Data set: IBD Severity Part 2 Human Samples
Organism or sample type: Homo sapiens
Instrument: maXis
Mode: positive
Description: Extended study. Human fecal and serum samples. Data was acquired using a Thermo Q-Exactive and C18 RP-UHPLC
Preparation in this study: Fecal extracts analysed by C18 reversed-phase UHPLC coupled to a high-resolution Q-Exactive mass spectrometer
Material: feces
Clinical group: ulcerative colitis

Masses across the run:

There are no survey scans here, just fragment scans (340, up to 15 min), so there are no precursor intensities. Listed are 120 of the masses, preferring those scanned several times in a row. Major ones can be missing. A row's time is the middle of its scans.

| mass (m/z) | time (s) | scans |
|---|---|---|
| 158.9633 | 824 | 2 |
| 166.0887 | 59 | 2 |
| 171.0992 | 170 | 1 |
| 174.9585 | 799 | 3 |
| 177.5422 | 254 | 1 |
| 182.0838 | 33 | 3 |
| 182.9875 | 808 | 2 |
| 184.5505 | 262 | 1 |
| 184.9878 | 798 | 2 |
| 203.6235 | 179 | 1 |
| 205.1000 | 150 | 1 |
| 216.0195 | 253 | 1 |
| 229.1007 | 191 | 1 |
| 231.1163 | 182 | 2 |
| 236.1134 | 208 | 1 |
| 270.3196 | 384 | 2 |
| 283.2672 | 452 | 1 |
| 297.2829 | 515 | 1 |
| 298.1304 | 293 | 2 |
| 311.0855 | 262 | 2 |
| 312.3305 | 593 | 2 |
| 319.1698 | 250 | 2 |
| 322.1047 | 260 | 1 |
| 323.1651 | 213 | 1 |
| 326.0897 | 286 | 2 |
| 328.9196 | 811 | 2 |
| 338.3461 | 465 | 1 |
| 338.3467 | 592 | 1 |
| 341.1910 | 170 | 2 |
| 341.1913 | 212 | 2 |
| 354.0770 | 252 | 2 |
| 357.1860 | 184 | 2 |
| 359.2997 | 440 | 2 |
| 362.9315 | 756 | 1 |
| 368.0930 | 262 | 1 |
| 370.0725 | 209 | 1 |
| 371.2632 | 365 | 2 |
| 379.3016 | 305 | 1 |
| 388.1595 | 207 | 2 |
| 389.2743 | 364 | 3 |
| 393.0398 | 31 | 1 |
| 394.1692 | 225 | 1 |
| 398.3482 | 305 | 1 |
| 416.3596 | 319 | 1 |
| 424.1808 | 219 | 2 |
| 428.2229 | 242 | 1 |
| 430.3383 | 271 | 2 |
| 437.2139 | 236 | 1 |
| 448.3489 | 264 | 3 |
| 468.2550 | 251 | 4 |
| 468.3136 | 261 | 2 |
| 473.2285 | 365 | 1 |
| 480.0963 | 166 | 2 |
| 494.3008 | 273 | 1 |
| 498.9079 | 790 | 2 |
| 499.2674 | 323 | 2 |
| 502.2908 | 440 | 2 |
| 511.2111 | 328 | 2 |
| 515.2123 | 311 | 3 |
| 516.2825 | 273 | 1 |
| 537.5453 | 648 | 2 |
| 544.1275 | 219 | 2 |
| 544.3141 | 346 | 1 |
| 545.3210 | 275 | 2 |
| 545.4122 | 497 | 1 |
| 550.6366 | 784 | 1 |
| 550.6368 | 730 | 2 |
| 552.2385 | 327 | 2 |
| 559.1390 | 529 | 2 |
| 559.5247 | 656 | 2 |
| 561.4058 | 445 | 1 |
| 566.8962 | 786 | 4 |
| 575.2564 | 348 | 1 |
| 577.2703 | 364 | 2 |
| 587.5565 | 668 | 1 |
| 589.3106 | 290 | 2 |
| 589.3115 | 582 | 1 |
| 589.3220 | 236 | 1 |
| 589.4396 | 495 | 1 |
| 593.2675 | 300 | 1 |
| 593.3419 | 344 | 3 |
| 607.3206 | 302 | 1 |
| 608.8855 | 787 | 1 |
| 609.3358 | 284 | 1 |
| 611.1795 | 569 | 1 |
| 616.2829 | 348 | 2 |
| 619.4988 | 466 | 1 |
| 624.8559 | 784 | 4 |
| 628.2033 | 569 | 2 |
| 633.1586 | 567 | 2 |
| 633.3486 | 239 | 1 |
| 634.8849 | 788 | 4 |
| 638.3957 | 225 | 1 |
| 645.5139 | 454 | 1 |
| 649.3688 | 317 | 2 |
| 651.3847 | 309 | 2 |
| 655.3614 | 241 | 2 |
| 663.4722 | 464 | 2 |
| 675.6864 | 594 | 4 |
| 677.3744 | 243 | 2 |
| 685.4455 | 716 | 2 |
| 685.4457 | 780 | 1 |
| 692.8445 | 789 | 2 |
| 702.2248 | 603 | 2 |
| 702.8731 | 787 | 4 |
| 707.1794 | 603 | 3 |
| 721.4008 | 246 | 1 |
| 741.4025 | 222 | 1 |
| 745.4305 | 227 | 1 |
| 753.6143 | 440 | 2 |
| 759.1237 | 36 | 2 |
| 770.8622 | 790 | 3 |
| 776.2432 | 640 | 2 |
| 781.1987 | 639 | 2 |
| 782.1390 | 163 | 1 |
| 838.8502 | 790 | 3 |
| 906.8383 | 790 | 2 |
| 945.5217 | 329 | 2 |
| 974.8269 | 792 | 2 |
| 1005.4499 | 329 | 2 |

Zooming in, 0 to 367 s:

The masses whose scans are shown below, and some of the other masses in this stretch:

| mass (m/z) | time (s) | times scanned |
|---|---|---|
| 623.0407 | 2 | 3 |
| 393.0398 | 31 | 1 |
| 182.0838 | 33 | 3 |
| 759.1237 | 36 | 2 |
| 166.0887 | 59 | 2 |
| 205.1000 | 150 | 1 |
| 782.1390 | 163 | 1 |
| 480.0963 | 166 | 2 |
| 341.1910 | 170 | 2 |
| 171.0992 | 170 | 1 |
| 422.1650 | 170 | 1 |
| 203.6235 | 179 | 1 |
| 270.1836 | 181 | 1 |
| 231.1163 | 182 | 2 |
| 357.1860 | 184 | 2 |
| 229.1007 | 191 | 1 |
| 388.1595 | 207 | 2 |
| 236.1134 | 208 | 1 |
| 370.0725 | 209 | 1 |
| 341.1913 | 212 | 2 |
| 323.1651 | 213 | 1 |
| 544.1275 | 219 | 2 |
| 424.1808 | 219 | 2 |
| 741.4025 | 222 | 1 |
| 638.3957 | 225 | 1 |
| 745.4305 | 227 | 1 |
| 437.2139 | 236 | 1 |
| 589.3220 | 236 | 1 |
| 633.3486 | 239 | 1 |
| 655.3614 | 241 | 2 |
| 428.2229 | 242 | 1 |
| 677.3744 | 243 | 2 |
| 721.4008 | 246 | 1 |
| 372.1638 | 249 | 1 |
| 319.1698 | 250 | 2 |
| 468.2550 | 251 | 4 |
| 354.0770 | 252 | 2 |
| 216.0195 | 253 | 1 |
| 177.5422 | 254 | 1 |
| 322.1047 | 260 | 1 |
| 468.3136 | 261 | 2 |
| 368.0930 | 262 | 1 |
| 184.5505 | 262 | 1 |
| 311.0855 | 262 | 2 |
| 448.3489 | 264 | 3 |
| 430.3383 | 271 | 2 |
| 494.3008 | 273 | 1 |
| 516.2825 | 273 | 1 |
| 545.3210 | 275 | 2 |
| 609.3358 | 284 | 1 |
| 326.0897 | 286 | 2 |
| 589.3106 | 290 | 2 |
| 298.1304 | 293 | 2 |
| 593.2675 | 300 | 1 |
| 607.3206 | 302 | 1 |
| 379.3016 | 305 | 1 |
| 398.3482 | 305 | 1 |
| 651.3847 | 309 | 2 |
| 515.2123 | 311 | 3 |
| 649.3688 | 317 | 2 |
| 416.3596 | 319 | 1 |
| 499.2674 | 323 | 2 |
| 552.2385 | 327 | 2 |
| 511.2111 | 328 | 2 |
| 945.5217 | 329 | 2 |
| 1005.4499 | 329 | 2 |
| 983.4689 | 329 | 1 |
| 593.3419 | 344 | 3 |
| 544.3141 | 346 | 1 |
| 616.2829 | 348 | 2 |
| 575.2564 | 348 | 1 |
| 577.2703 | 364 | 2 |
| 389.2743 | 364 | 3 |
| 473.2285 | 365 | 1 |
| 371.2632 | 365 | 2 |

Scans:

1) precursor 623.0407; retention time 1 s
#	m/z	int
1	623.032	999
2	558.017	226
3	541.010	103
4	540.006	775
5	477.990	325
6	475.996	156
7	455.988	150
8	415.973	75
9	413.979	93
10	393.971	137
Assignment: Likely inorganic or metal-containing ion. A better scan would help confirm this. (p = 0.74)

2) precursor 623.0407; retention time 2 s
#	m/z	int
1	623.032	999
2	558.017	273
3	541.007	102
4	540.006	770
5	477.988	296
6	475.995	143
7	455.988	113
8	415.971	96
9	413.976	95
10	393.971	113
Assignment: Likely inorganic or metal-containing ion. A better scan would help confirm this. (p = 0.67)

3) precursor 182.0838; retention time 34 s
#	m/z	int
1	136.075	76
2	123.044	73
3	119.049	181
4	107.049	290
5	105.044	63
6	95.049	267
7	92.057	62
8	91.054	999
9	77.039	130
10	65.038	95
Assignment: Tentative composition C9H12NO3+. A better scan would help confirm this. (p = 0.77).
Annotated peaks:
  65.038 = C5H5+
  77.039 = C6H5+
  91.054 = C7H7+ (loss of C2H5NO3)
  95.049 = C6H7O+ (loss of C3H5NO2)
  107.049 = C7H7O+ (loss of C2H5NO2)
  119.049 = C8H7O+ (loss of CH5NO2)
  123.044 = C7H7O2+ (loss of C2H5NO)
  136.075 = C8H10NO+ (loss of CH2O2)

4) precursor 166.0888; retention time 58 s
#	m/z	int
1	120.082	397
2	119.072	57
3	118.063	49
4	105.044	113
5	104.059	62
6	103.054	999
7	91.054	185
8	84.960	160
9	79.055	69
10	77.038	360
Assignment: Likely Phenylalanine, NC(Cc1ccccc1)C(=O)O (C9H11NO2, [M+H]+). (p = 0.87). Likely class: Carboxylic acids and derivatives.
Candidates for C9H11NO2 [M+H]+, with the chance of each:
  Phenylalanine, NC(Cc1ccccc1)C(=O)O, p=0.87
  not listed, p=0.13
Annotated peaks:
  77.038 = C6H5+ phenyl
  79.055 = C6H7+ (loss of C3H5NO2)
  91.054 = C7H7+ benzyl/tropylium
  103.054 = C8H7+ (loss of CH5NO2)
  118.063 = C8H8N+ (loss of CH4O2)
  120.082 = C8H10N+ phenylalanine immonium

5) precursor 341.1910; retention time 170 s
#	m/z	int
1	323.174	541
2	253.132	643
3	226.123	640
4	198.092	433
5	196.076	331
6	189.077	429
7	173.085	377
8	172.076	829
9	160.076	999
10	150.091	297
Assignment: Tentatively 3-hydroxyquinidine, C=CC1(O)CN2CCC1CC2C(O)c1ccnc2ccc(OC)cc12 (C20H24N2O3, [M+H]+). (p = 0.52).
Candidates for C20H24N2O3 [M+H]+, with the chance of each:
  3-hydroxyquinidine, C=CC1(O)CN2CCC1CC2C(O)c1ccnc2ccc(OC)cc12, p=0.52
  C=CC1C2CCN(C1O)C(C(O)c1ccnc3ccc(OC)cc13)C2, p=0.04
  not listed, p=0.44
Annotated peaks:
  150.091 = C9H12NO+
  160.076 = C10H10NO+
  172.076 = C11H10NO+
  196.076 = C13H10NO+
  198.092 = C13H12NO+
  226.123 = C15H16NO+
  253.132 = C16H17N2O+ (loss of C4H8O2)
  323.174 = C20H23N2O2+ (loss of H2O)

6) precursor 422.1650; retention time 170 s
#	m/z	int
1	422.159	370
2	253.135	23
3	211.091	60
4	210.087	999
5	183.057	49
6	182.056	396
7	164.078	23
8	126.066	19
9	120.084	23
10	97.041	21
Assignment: Ion C19H25ClN5O4+, likely [M+H]+ of C19H24ClN5O4; structure open. (p = 0.85).
Candidates for C19H24ClN5O4 [M+H]+, with the chance of each:
  O=c1n(CCCN2CCN(c3ccc(O)c(Cl)c3)CC2)nc2n1C=CC(O)C2O, p=0.50
  not listed, p=0.50

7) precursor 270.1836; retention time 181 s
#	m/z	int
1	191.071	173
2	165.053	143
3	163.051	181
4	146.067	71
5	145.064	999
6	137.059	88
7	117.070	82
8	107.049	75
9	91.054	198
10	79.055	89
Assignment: Tentative composition C18H24NO+. (p = 0.52).
Annotated peaks:
  79.055 = C6H7+
  91.054 = C7H7+
  107.049 = C7H7O+
  117.070 = C9H9+
  145.064 = C10H9O+

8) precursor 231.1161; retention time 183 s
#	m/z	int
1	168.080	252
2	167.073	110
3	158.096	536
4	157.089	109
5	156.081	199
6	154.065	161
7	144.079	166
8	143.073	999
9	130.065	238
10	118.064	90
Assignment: Likely Tetrahydroharman-3-carboxylic acid, CC1NC(C(=O)O)Cc2c1[nH]c1ccccc21 (C13H14N2O2, [M+H]+). A better scan would help confirm this. (p = 0.73).
Candidates for C13H14N2O2 [M+H]+, with the chance of each:
  Tetrahydroharman-3-carboxylic acid, CC1NC(C(=O)O)Cc2c1[nH]c1ccccc21, p=0.73
  not listed, p=0.27
Annotated peaks:
  118.064 = C8H8N+
  130.065 = C9H8N+ indolylmethyl (quinolinium)
  154.065 = C11H8N+ (loss of C2H7NO2)
  156.081 = C11H10N+ (loss of C2H5NO2)
  158.096 = C11H12N+ (loss of C2H3NO2)
  168.080 = C12H10N+ (loss of CH5NO2)

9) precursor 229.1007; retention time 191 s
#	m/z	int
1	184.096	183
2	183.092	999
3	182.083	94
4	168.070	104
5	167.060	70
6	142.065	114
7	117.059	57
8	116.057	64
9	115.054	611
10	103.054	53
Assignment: The ion is C13H13N2O2+. (p = 1.00).
Annotated peaks:
  103.054 = C8H7+
  115.054 = C9H7+
  142.065 = C10H8N+ (loss of C3H5NO2)
  167.060 = C11H7N2+ (loss of C2H6O2)
  183.092 = C12H11N2+ (loss of CH2O2)

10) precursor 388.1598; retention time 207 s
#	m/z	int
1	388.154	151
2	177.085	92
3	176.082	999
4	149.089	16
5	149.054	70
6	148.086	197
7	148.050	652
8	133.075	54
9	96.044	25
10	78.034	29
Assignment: Tentatively 4'-hydroxytrazodone, O=c1n(CCCN2CCN(c3ccc(O)c(Cl)c3)CC2)nc2ccccn12 (C19H22ClN5O2, [M+H]+). (p = 0.63).
Candidates for C19H22ClN5O2 [M+H]+, with the chance of each:
  4'-hydroxytrazodone, O=c1n(CCCN2CCN(c3ccc(O)c(Cl)c3)CC2)nc2ccccn12, p=0.63
  O=c1n(CCC[N+]2([O-])CCN(c3cccc(Cl)c3)CC2)nc2ccccn12, p=0.04
  not listed, p=0.33

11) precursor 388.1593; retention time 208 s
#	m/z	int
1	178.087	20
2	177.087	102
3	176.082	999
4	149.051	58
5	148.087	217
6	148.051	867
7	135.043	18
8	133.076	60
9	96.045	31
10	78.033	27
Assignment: Tentatively 4'-hydroxytrazodone, O=c1n(CCCN2CCN(c3ccc(O)c(Cl)c3)CC2)nc2ccccn12 (C19H22ClN5O2, [M+H]+). (p = 0.62). Likely class: Diazinanes.
Candidates for C19H22ClN5O2 [M+H]+, with the chance of each:
  4'-hydroxytrazodone, O=c1n(CCCN2CCN(c3ccc(O)c(Cl)c3)CC2)nc2ccccn12, p=0.62
  O=c1n(CCC[N+]2([O-])CCN(c3cccc(Cl)c3)CC2)nc2ccccn12, p=0.04
  not listed, p=0.34

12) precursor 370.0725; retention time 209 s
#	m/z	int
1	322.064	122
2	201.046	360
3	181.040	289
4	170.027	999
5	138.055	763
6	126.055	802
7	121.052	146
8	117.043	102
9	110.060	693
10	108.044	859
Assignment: Ion C15H14F2N3O4S+, likely [M+H]+ of C15H13F2N3O4S; structure open. (p = 0.95) Likely class: Benzimidazoles.

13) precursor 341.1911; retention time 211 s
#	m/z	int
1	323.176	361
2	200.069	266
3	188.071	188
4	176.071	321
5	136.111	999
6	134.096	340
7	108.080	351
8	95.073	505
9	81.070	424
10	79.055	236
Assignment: Tentative composition C20H25N2O3+. (p = 0.72).
Candidates for C20H24N2O3 [M+H]+, with the chance of each:
  C=CC1CN2CCC1CC2C(O)c1cc[n+]([O-])c2ccc(OC)cc12, p=0.05
  C=CC1CN2CCC1CC2C(O)c1cc(=O)[nH]c2ccc(OC)cc12, p=0.05
  C=CC1CN2CCC1CC2C(O)C1=c2cc(OC)ccc2=NC(=O)C1, p=0.03
  not listed, p=0.87
Annotated peaks:
  79.055 = C6H7+
  81.070 = C6H9+
  108.080 = C7H10N+
  134.096 = C9H12N+
  136.111 = C9H14N+
  176.071 = C10H10NO2+
  188.071 = C11H10NO2+
  200.069 = C12H10NO2+
  323.176 = C20H23N2O2+ (loss of H2O)

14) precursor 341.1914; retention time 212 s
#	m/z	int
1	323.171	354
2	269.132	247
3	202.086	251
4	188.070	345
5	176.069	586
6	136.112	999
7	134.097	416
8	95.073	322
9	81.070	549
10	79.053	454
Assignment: Tentative composition C20H25N2O3+. (p = 0.72).
Candidates for C20H24N2O3 [M+H]+, with the chance of each:
  C=CC1CN2CCC1CC2C(O)c1cc[n+]([O-])c2ccc(OC)cc12, p=0.05
  C=CC1CN2CCC1CC2C(O)c1cc(=O)[nH]c2ccc(OC)cc12, p=0.05
  C=CC1CN2CCC1CC2C(O)C1=c2cc(OC)ccc2=NC(=O)C1, p=0.03
  not listed, p=0.87
Annotated peaks:
  79.053 = C6H7+
  81.070 = C6H9+
  134.097 = C9H12N+
  136.112 = C9H14N+
  176.069 = C10H10NO2+
  188.070 = C11H10NO2+
  202.086 = C12H12NO2+
  323.171 = C20H23N2O2+ (loss of H2O)

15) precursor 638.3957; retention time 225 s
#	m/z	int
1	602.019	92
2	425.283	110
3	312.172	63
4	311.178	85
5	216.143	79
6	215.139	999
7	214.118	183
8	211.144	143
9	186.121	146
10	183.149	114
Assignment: Ion C30H52N7O8+, likely [M+H]+ of C30H51N7O8; structure open. (p = 0.90).
Annotated peaks:
  183.149 = C10H19N2O+
  211.144 = C11H19N2O2+
  214.118 = C9H16N3O3+
  215.139 = C10H19N2O3+

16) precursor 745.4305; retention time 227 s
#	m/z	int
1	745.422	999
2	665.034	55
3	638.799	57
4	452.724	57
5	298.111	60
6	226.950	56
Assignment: Tentative composition C32H66NaO17+. This ion alone may not settle the call.

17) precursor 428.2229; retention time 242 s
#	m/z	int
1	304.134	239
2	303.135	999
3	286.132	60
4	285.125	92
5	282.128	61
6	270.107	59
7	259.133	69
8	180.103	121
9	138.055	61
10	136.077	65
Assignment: Tentative composition C23H30N3O5+. (p = 0.50).
Annotated peaks:
  138.055 = C7H8NO2+
  180.103 = C10H14NO2+
  259.133 = C16H19O3+
  270.107 = C11H16N3O5+
  282.128 = C21H16N+
  304.134 = C20H18NO2+

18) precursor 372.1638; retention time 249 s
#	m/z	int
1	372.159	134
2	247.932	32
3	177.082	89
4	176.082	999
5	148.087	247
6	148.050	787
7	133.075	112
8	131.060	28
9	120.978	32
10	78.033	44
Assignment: Trazodone, O=c1n(CCCN2CCN(c3cccc(Cl)c3)CC2)nc2ccccn12; C19H22ClN5O, [M+H]+. No standard was run. (p = 0.99).
Candidates for C19H22ClN5O [M+H]+, with the chance of each:
  Trazodone, O=c1n(CCCN2CCN(c3cccc(Cl)c3)CC2)nc2ccccn12, p=0.99
  not listed, p=0.01
Annotated peaks:
  78.033 = C5H4N+
  133.075 = C8H9N2+
  372.159 = precursor

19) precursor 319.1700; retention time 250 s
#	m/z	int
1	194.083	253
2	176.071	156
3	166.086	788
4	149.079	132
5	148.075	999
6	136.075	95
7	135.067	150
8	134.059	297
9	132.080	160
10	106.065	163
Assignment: Ion C17H23N2O4+, likely [M+H]+ of C17H22N2O4; structure open. (p = 0.87).
Annotated peaks:
  106.065 = C7H8N+
  132.080 = C9H10N+
  134.059 = C8H8NO+
  136.075 = C8H10NO+
  148.075 = C9H10NO+
  166.086 = C9H12NO2+
  176.071 = C10H10NO2+

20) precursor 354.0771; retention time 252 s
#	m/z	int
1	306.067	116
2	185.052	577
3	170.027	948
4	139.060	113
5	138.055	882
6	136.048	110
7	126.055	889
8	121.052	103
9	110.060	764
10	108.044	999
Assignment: Likely 4'-O-Demethyl pantoprazole sulfide, COc1c(CSc2nc3ccc(OC(F)F)cc3[nH]2)[nH]ccc1=O (C15H13F2N3O3S, [M+H]+). (p = 0.84). Likely class: Benzimidazoles.
Candidates for C15H13F2N3O3S [M+H]+, with the chance of each:
  4'-O-Demethyl pantoprazole sulfide, COc1c(CSc2nc3ccc(OC(F)F)cc3[nH]2)[nH]ccc1=O, p=0.84
  not listed, p=0.16
Annotated peaks:
  136.048 = C6H6N3O+
  306.067 = C14H10F2N3O3+ (loss of CH4S)

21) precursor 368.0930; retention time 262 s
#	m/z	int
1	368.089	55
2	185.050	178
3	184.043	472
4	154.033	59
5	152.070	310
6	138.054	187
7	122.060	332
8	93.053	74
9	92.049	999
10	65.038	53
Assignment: Tentatively Pantoprazole sulfide, COc1ccnc(CSc2nc3ccc(OC(F)F)cc3[nH]2)c1OC (C16H15F2N3O3S, [M+H]+). A better scan would help confirm this. (p = 0.51).
Candidates for C16H15F2N3O3S [M+H]+, with the chance of each:
  Pantoprazole sulfide, COc1ccnc(CSc2nc3ccc(OC(F)F)cc3[nH]2)c1OC, p=0.51
  not listed, p=0.49

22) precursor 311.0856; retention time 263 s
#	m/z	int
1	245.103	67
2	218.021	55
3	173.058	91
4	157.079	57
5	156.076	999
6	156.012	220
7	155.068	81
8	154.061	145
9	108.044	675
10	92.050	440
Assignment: Tentatively Sulfadimethoxine, COc1cc(NS(=O)(=O)c2ccc(N)cc2)nc(OC)n1 (C12H14N4O4S, [M+H]+). A better scan would help confirm this. (p = 0.54).
Candidates for C12H14N4O4S [M+H]+, with the chance of each:
  Sulfadimethoxine, COc1cc(NS(=O)(=O)c2ccc(N)cc2)nc(OC)n1, p=0.54
  sulphamoprine, COc1cc(OC)nc(NS(=O)(=O)c2ccc(N)cc2)n1, p=0.06
  Sulfadoxine, COc1ncnc(NS(=O)(=O)c2ccc(N)cc2)c1OC, p=0.03
  not listed, p=0.37
Annotated peaks:
  92.050 = C6H6N+
  108.044 = C6H6NO+
  154.061 = C6H8N3O2+
  156.012 = C6H6NO2S+
  156.076 = C6H10N3O2+
  218.021 = C6H8N3O4S+ (loss of C6H7N)
  245.103 = C12H13N4O2+ (loss of H2O2S)

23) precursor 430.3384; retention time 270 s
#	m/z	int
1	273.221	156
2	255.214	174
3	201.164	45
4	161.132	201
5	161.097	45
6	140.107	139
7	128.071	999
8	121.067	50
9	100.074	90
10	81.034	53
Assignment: Ion C27H44NO3+, likely [M+H]+ of C27H43NO3; structure open. (p = 0.85).
Annotated peaks:
  81.034 = C5H5O+
  100.074 = C5H10NO+
  128.071 = C6H10NO2+
  140.107 = C8H14NO+
  161.132 = C12H17+
  201.164 = C15H21+
  273.221 = C19H29O+

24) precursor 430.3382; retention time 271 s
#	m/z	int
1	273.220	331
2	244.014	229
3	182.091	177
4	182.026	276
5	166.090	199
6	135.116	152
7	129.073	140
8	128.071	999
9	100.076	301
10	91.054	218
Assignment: The ion is C27H44NO3+. A better scan would help confirm this. (p = 0.93).
Annotated peaks:
  91.054 = C7H7+
  100.076 = C5H10NO+
  128.071 = C6H10NO2+
  135.116 = C10H15+
  273.220 = C19H29O+

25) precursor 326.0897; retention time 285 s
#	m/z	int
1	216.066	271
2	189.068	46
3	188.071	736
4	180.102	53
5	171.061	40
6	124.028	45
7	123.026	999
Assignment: Tentative composition C18H16NO3S+.

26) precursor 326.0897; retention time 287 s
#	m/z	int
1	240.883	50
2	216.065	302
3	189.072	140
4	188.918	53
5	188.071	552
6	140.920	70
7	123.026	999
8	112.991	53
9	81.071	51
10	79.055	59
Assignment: Tentative composition C18H16NO3S+. (p = 0.50).
Annotated peaks:
  79.055 = C6H7+
  81.071 = C6H9+
  123.026 = C7H7S+
  189.072 = C12H13S+
  216.065 = C12H10NO3+

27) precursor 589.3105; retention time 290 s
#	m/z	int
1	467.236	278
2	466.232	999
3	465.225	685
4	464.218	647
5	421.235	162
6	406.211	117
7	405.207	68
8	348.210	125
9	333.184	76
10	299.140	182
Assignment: Ion C33H41N4O6+, likely [M+H]+ of C33H40N4O6; structure open. (p = 0.73). Likely class: Tetrapyrroles and derivatives. A better scan would help confirm this.
Candidates for C33H40N4O6 [M+H]+, with the chance of each:
  CC=C1C(=CC2=NC(=Cc3[nH]c(CC4NC(=O)C(CC)=C4C)c(C)c3CCC(=O)O)C(CCC(=O)O)=C2C)NC(=O)C1C (in silico), p=0.10
  not listed, p=0.90
Annotated peaks:
  333.184 = C23H25O2+
  348.210 = C15H30N3O6+
  465.225 = C28H33O6+

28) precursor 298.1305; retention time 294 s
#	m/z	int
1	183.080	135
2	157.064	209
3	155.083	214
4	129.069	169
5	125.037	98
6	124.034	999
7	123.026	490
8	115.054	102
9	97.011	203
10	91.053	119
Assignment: The ion is C18H20NOS+. (p = 1.00).
Annotated peaks:
  91.053 = C7H7+
  97.011 = C5H5S+
  115.054 = C9H7+
  123.026 = C7H7S+
  129.069 = C10H9+
  155.083 = C12H11+
  157.064 = C11H9O+
  183.080 = C13H11O+

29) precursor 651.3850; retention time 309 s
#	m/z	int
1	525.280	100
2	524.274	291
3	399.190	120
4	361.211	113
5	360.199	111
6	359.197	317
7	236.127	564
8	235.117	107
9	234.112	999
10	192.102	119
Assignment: Tentative composition C36H51N4O7+. (p = 0.65).
Annotated peaks:
  192.102 = C11H14NO2+
  234.112 = C13H16NO3+
  236.127 = C13H18NO3+
  525.280 = C31H41O7+

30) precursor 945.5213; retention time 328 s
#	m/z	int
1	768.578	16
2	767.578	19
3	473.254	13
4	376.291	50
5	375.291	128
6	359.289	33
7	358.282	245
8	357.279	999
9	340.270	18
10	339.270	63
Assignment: The ion is C48H81O14S2+. (p = 0.99). Likely class: Steroids and steroid derivatives.
Candidates for C24H40O7S [2M+H]+, with the chance of each:
  Ursodeoxycholic acid 3-sulfate, CC(CCC(=O)O)C1CCC2C3C(O)CC4CC(OS(=O)(=O)O)CCC4(C)C3CCC12C, p=0.13
  CC(CCC(=O)O)C1CCC2C3CCC4CC(OS(=O)(=O)O)CCC4(C)C3CC(O)C12C, p=0.12
  deoxycholic acid 12-sulfate, CC(CCC(=O)O)C1CCC2C3CCC4CC(O)CCC4(C)C3CC(OS(=O)(=O)O)C12C, p=0.06
  Chenodeoxycholic acid sulfate, CC(CCC(=O)O)C1CCC2C3C(OS(=O)(=O)O)CC4CC(O)CCC4(C)C3CCC12C, p=0.04
  not listed, p=0.65

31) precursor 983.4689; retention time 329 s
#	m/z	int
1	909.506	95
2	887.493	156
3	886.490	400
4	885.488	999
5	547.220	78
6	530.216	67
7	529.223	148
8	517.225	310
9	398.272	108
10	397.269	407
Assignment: The ion is C48H80KO14S2+. This ion alone may not settle the call. (p = 0.90).
Annotated peaks:
  909.506 = C48H77O14S+

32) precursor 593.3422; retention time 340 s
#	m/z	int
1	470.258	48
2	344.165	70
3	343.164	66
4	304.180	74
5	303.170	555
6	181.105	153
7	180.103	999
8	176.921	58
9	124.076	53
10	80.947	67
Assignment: Tentatively Urobilinogen, CCC1=C(C)C(Cc2[nH]c(Cc3[nH]c(CC4NC(=O)C(C)=C4CC)c(C)c3CCC(=O)O)c(CCC(=O)O)c2C)NC1=O (C33H44N4O6, [M+H]+). (p = 0.64). Likely class: Tetrapyrroles and derivatives.
Candidates for C33H44N4O6 [M+H]+, with the chance of each:
  Urobilinogen, CCC1=C(C)C(Cc2[nH]c(Cc3[nH]c(CC4NC(=O)C(C)=C4CC)c(C)c3CCC(=O)O)c(CCC(=O)O)c2C)NC1=O, p=0.64
  CCC1=C(C)C(Cc2[nH]c(Cc3[nH]c(CC4NC(=O)C(CC)=C4C)c(C)c3CCC(=O)O)c(CCC(=O)O)c2C)NC1=O, p=0.06
  not listed, p=0.30
Annotated peaks:
  124.076 = C7H10NO+
  180.103 = C10H14NO2+
  304.180 = C20H22N3+
  344.165 = C23H22NO2+
  470.258 = C26H36N3O5+

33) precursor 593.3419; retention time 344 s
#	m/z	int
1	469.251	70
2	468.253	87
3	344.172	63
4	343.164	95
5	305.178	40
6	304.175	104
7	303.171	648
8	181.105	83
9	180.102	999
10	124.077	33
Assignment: Tentative composition C33H45N4O6+. A better scan would help confirm this. (p = 0.60).
Candidates for C33H44N4O6 [M+H]+, with the chance of each:
  Urobilinogen, CCC1=C(C)C(Cc2[nH]c(Cc3[nH]c(CC4NC(=O)C(C)=C4CC)c(C)c3CCC(=O)O)c(CCC(=O)O)c2C)NC1=O, p=0.25
  CCC1=C(C)C(Cc2[nH]c(Cc3[nH]c(CC4NC(=O)C(CC)=C4C)c(C)c3CCC(=O)O)c(CCC(=O)O)c2C)NC1=O, p=0.08
  not listed, p=0.67
Annotated peaks:
  180.102 = C10H14NO2+
  344.172 = C22H22N3O+
  468.253 = C31H34NO3+

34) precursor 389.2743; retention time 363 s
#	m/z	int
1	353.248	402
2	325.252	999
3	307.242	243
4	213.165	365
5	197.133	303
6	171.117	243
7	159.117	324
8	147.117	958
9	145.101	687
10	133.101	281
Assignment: Tentatively 3,12-Diketocholanic acid, CC(CCC(=O)O)C1CCC2C3CCC4CC(=O)CCC4(C)C3CC(=O)C12C (C24H36O4, [M+H]+). (p = 0.68).
Candidates for C24H36O4 [M+H]+, with the chance of each:
  3,12-Diketocholanic acid, CC(CCC(=O)O)C1CCC2C3CCC4CC(=O)CCC4(C)C3CC(=O)C12C, p=0.68
  7,12-Dioxo-5beta-cholan-24-oic acid, CC(CCC(=O)O)C1CCC2C3C(=O)CC4CCCCC4(C)C3CC(=O)C12C, p=0.03
  not listed, p=0.29
Annotated peaks:
  133.101 = C10H13+
  145.101 = C11H13+
  147.117 = C11H15+
  159.117 = C12H15+
  171.117 = C13H15+
  197.133 = C15H17+
  213.165 = C16H21+
  307.242 = C23H31+
  325.252 = C23H33O+ (loss of CH2O2 + H2O)
  353.248 = C24H33O2+ (loss of 2 H2O)

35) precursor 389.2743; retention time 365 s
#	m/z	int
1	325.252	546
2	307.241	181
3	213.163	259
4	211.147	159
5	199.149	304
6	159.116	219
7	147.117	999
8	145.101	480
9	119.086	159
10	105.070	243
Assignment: Tentatively 3,12-Diketocholanic acid, CC(CCC(=O)O)C1CCC2C3CCC4CC(=O)CCC4(C)C3CC(=O)C12C (C24H36O4, [M+H]+). (p = 0.69).
Candidates for C24H36O4 [M+H]+, with the chance of each:
  3,12-Diketocholanic acid, CC(CCC(=O)O)C1CCC2C3CCC4CC(=O)CCC4(C)C3CC(=O)C12C, p=0.69
  7,12-Dioxo-5beta-cholan-24-oic acid, CC(CCC(=O)O)C1CCC2C3C(=O)CC4CCCCC4(C)C3CC(=O)C12C, p=0.03
  not listed, p=0.28
Annotated peaks:
  105.070 = C8H9+
  119.086 = C9H11+
  145.101 = C11H13+
  147.117 = C11H15+
  159.116 = C12H15+
  199.149 = C15H19+
  211.147 = C16H19+
  213.163 = C16H21+
  307.241 = C23H31+
  325.252 = C23H33O+ (loss of CH2O2 + H2O)

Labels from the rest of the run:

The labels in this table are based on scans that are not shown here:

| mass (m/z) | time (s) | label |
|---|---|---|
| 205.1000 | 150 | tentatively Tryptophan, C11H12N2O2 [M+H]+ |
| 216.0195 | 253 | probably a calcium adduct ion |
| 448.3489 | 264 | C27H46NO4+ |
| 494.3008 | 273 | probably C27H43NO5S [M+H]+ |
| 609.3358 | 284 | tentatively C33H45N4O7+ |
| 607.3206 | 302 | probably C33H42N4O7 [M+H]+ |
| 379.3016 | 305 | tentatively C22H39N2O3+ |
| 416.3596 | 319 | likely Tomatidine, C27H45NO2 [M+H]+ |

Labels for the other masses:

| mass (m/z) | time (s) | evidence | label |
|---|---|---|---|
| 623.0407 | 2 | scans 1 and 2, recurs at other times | probably an inorganic or metal-containing ion (perhaps background, or a peak's tail) |
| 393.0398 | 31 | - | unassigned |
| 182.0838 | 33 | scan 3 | tentatively C9H12NO3+ |
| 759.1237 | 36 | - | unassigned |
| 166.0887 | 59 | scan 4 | likely Phenylalanine, C9H11NO2 [M+H]+ |
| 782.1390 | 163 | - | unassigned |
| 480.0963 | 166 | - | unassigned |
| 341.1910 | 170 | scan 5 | tentatively 3-hydroxyquinidine, C20H24N2O3 [M+H]+ |
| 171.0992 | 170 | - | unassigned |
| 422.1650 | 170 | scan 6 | probably C19H24ClN5O4 [M+H]+ |
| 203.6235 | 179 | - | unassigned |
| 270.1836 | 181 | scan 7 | tentatively C18H24NO+ |
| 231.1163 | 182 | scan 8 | likely Tetrahydroharman-3-carboxylic acid, C13H14N2O2 [M+H]+ |
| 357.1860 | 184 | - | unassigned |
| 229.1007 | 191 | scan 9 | C13H13N2O2+ |
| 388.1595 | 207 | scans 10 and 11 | tentatively 4'-hydroxytrazodone, C19H22ClN5O2 [M+H]+ |
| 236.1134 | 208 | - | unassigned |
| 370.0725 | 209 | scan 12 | probably C15H13F2N3O4S [M+H]+ |
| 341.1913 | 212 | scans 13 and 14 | tentatively C20H25N2O3+ |
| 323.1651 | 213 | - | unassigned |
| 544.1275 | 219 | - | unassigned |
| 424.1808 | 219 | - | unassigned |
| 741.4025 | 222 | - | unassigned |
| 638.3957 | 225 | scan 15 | probably C30H51N7O8 [M+H]+ |
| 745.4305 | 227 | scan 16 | tentatively C32H66NaO17+ |
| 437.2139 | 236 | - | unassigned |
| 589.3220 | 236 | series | likely a PEG-type polymer or detergent, one of a series with steps of C2H4O |
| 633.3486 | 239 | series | likely a PEG-type polymer or detergent, one of a series with steps of C2H4O |
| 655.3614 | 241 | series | likely a PEG-type polymer or detergent, one of a series with steps of C2H4O |
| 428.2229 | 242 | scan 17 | tentatively C23H30N3O5+ |
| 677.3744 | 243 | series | likely a PEG-type polymer or detergent, one of a series with steps of C2H4O |
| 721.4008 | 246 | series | likely a PEG-type polymer or detergent, one of a series with steps of C2H4O |
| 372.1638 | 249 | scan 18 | Trazodone, C19H22ClN5O [M+H]+ |
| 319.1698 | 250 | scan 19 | probably C17H22N2O4 [M+H]+ |
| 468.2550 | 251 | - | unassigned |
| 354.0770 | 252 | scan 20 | likely 4'-O-Demethyl pantoprazole sulfide, C15H13F2N3O3S [M+H]+ |
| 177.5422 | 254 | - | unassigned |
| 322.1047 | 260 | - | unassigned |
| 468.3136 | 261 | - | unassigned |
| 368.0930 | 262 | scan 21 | tentatively Pantoprazole sulfide, C16H15F2N3O3S [M+H]+ |
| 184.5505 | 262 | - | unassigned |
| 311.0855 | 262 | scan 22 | tentatively Sulfadimethoxine, C12H14N4O4S [M+H]+, often an added standard |
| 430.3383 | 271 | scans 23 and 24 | probably C27H43NO3 [M+H]+ |
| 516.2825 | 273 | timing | probably [M+Na]+ of the molecule that gives 494.3008 (C27H43NO5S) |
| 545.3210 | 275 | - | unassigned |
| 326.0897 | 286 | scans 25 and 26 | tentatively C18H16NO3S+ |
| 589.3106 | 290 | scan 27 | probably C33H40N4O6 [M+H]+ |
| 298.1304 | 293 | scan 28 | C18H20NOS+ |
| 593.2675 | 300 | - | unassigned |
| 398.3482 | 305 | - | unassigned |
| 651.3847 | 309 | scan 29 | tentatively C36H51N4O7+ |
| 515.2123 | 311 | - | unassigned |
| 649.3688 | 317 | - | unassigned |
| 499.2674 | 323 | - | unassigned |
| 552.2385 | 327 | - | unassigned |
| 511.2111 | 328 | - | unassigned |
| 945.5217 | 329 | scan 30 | C48H81O14S2+ |
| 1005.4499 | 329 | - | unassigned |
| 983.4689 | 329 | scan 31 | probably C48H80KO14S2+ |
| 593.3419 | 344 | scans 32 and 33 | tentatively Urobilinogen, C33H44N4O6 [M+H]+ |
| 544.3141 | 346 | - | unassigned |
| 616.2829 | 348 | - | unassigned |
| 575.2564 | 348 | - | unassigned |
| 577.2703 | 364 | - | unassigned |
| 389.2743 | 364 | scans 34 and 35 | tentatively 3,12-Diketocholanic acid, C24H36O4 [M+H]+ |
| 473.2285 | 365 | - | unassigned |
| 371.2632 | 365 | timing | probably [M+H-H2O]+ of the molecule that gives 389.2743 (tentatively 3,12-Diketocholanic acid) |

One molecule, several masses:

- At 273 s, 2 masses probably come from one molecule, C27H43NO5S: 494.3008 [M+H]+ and 516.2825 [M+Na]+.
- At 364 s, 2 masses probably come from one molecule, tentatively 3,12-Diketocholanic acid (C24H36O4): 389.2743 [M+H]+ and 371.2632 [M+H-H2O]+.